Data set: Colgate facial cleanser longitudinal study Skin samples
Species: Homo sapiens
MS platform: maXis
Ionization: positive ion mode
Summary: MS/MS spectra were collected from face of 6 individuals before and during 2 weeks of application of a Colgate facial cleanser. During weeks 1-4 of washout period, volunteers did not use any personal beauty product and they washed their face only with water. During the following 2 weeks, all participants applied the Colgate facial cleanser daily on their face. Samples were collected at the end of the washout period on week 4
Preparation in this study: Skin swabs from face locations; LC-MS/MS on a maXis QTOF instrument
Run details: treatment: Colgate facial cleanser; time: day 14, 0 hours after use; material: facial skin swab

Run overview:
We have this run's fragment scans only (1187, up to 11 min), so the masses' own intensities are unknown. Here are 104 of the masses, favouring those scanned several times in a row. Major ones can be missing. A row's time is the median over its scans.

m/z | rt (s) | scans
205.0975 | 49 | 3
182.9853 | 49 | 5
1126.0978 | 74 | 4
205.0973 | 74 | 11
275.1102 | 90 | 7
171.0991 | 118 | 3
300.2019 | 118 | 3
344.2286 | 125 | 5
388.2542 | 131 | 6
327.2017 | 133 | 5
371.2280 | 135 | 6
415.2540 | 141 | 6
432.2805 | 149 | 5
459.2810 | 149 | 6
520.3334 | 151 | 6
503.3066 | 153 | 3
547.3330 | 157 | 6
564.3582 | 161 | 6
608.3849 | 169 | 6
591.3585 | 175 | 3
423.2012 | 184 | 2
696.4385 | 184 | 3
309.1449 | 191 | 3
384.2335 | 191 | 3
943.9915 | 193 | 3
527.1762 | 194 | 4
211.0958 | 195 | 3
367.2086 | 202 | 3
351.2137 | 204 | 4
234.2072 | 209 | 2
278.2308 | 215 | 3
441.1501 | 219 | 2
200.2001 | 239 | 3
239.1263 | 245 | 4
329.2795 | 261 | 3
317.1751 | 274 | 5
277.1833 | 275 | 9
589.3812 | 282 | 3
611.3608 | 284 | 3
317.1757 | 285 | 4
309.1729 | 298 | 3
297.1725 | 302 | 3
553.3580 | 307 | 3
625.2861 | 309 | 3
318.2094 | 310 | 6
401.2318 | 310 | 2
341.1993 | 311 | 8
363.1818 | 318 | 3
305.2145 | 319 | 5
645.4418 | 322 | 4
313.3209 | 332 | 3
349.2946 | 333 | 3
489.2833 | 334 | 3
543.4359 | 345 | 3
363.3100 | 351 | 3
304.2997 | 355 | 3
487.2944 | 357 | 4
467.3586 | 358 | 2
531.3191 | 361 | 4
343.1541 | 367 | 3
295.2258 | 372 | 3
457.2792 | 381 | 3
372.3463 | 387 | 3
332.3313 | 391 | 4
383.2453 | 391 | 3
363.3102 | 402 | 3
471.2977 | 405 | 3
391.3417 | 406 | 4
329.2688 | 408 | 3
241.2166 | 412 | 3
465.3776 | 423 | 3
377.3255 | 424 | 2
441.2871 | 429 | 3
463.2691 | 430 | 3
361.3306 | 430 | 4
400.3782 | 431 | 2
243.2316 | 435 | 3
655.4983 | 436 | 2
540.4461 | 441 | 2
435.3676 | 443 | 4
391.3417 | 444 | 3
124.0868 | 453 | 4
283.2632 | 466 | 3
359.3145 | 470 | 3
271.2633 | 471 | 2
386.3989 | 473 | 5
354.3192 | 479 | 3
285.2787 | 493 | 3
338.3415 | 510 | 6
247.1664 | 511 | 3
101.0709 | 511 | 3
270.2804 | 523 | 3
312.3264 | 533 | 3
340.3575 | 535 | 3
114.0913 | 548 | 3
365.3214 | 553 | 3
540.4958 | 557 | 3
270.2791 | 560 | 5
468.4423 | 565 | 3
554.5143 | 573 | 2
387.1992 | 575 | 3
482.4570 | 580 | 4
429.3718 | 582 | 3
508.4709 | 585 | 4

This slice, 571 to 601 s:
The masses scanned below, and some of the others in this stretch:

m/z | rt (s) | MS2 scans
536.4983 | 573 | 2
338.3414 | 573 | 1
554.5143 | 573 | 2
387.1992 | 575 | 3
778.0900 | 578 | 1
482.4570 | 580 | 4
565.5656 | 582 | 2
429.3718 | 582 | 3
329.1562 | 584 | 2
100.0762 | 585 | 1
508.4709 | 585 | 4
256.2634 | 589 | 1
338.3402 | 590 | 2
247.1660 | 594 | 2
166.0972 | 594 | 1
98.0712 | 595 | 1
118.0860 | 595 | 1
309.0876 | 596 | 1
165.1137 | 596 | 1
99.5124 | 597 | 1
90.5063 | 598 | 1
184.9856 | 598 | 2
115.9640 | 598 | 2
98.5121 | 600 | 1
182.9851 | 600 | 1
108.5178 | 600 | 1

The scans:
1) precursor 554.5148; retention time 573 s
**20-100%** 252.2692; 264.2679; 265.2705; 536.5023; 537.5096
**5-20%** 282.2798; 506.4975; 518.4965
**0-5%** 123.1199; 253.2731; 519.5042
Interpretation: Tentatively the lipid Cer 34:1;O3 (C34H67NO4, [M+H]+). (p = 0.50).
Assigned peaks:
- 536.5023 C34H66NO3+
- 518.4965 C34H64NO2+
- 282.2798 C18H36NO+
- 264.2679 C18H34N+
- 252.2692 C17H34N+

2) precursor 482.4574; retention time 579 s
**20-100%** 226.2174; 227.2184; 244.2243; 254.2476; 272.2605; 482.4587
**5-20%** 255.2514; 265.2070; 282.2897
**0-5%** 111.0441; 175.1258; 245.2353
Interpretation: C30H60NO3+; most likely C30H59NO3 as [M+H]+. No structure assigned. This scan alone may not settle the call. (p = 0.89).
Assigned peaks:
- 482.4587 C30H60NO3+ (precursor)
- 254.2476 C16H32NO+
- 226.2174 C14H28NO+
- 111.0441 C6H7O2+

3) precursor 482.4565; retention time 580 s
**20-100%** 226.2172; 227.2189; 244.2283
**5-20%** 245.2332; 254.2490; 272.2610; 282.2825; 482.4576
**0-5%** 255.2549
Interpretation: C30H60NO3+; most likely C30H59NO3 as [M+H]+. No structure assigned. (p = 0.89). Class: Fatty Acyls. This scan alone may not settle the call.
Assigned peaks:
- 482.4576 C30H60NO3+ (precursor)
- 254.2490 C16H32NO+
- 244.2283 C14H30NO2+
- 226.2172 C14H28NO+

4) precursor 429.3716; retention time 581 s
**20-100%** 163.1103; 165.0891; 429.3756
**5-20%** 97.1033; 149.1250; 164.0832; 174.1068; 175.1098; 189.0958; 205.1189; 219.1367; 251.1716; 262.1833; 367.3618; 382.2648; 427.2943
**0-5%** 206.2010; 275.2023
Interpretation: Composition C29H49O2+; not identified further.

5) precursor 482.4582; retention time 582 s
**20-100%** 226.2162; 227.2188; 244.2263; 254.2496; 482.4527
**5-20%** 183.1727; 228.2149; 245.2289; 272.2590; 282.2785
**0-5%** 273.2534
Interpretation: C30H60NO3+; most likely C30H59NO3 as [M+H]+. No structure assigned. This scan alone may not settle the call. (p = 0.89).
Assigned peaks:
- 482.4527 C30H60NO3+ (precursor)
- 282.2785 C18H36NO+
- 272.2590 C16H34NO2+
- 254.2496 C16H32NO+
- 244.2263 C14H30NO2+
- 226.2162 C14H28NO+
- 183.1727 C12H23O+

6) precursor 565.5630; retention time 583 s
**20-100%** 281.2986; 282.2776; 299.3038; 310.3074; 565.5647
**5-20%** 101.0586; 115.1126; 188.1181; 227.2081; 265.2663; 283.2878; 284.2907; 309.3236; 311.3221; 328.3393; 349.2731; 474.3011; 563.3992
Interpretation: [M+H]+ of C36H72N2O2; a weak lead is N-[2-(hexadecanoylamino)ethyl]octadecanamide, CCCCCCCCCCCCCCCCCC(=O)NCCNC(=O)CCCCCCCCCCCCCCC or something close to it. (p = 0.68).
Assigned peaks:
- 565.5647 C36H73N2O2+ (precursor)
- 310.3074 C20H40NO+
- 309.3236 C20H41N2+
- 299.3038 C18H39N2O+
- 282.2776 C18H36NO+
- 115.1126 C7H15O+
- 101.0586 C5H9O2+

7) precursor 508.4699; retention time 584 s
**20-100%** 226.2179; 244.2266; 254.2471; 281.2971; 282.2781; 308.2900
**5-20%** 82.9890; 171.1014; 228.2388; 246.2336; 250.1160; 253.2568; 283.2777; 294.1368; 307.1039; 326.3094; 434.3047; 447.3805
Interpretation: Ion formula probably C32H62NO3+. (p = 0.63).
Assigned peaks:
- 282.2781 C18H36NO+
- 254.2471 C16H32NO+
- 244.2266 C14H30NO2+
- 226.2179 C14H28NO+
- 171.1014 C9H15O3+
Chance of each structure for C32H61NO3 [M+H]+:
- 0.04 2-acetamidododecyl octadec-9-enoate, CCCCCCCCC=CCCCCCCCC(=O)OCC(CCCCCCCCCC)NC(C)=O
- 0.03 2-[[(E)-octadec-9-enoyl]amino]dodecyl acetate, CCCCCCCCC=CCCCCCCCC(=O)NC(CCCCCCCCCC)COC(C)=O
- 0.93 something else

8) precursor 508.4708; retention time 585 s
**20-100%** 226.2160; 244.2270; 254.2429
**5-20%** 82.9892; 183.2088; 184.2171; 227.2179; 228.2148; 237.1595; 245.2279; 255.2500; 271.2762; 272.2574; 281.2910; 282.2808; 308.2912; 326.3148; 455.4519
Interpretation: Probably Cer 32:2;O2, C32H61NO3, as [M+H]+. (p = 0.88).
Assigned peaks:
- 282.2808 C18H36NO+
- 272.2574 C16H34NO2+
- 244.2270 C14H30NO2+
- 226.2160 C14H28NO+

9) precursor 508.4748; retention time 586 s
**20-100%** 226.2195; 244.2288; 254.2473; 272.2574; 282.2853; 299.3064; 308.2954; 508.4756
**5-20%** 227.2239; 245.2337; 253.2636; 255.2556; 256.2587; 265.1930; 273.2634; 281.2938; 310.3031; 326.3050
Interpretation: Probably Cer 32:2;O2, C32H61NO3, as [M+H]+.

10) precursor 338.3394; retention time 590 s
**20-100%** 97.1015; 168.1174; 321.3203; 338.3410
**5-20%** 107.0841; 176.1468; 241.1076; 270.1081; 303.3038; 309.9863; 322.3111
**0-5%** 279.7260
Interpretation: Composition C22H44NO+; not identified further. This scan alone may not settle the call.

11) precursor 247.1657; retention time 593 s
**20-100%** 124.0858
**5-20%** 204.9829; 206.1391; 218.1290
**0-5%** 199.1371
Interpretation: The ion at 124.0858 would be the monomer if this is a proton-bound dimer. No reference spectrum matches. No formula scored well.

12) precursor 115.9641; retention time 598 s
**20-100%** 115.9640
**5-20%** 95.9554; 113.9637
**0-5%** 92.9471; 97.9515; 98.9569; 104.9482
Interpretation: Likely inorganic or metal-containing ion. (p = 0.80)

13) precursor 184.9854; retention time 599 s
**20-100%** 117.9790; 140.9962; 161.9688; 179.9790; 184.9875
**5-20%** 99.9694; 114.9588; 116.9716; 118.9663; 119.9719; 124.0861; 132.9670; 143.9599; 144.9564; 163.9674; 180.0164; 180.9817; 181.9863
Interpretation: Likely inorganic or metal-containing ion. (p = 0.80)

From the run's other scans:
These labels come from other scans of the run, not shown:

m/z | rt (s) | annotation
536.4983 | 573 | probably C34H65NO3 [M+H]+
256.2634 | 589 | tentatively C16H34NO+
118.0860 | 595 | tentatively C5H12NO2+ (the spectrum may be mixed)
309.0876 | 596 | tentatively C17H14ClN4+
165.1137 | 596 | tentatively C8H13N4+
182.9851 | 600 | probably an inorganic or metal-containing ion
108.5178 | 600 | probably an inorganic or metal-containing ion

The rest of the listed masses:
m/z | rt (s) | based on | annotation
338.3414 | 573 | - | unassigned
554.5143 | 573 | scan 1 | tentatively Cer 34:1;O3, C34H67NO4 [M+H]+
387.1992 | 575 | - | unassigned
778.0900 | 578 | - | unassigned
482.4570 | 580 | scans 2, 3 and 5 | probably C30H59NO3 [M+H]+
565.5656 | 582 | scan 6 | tentatively N-[2-(hexadecanoylamino)ethyl]octadecanamide or an isomer, C36H72N2O2 [M+H]+, usually a lab contaminant
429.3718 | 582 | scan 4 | probably C29H49O2+
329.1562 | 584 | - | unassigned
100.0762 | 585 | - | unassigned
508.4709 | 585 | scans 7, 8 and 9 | likely Cer 32:2;O2, C32H61NO3 [M+H]+
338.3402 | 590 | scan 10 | probably C22H44NO+
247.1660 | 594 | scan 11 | unassigned
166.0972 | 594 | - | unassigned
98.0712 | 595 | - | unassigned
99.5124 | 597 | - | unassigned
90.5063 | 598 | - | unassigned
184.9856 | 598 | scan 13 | probably an inorganic or metal-containing ion
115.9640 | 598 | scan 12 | probably an inorganic or metal-containing ion
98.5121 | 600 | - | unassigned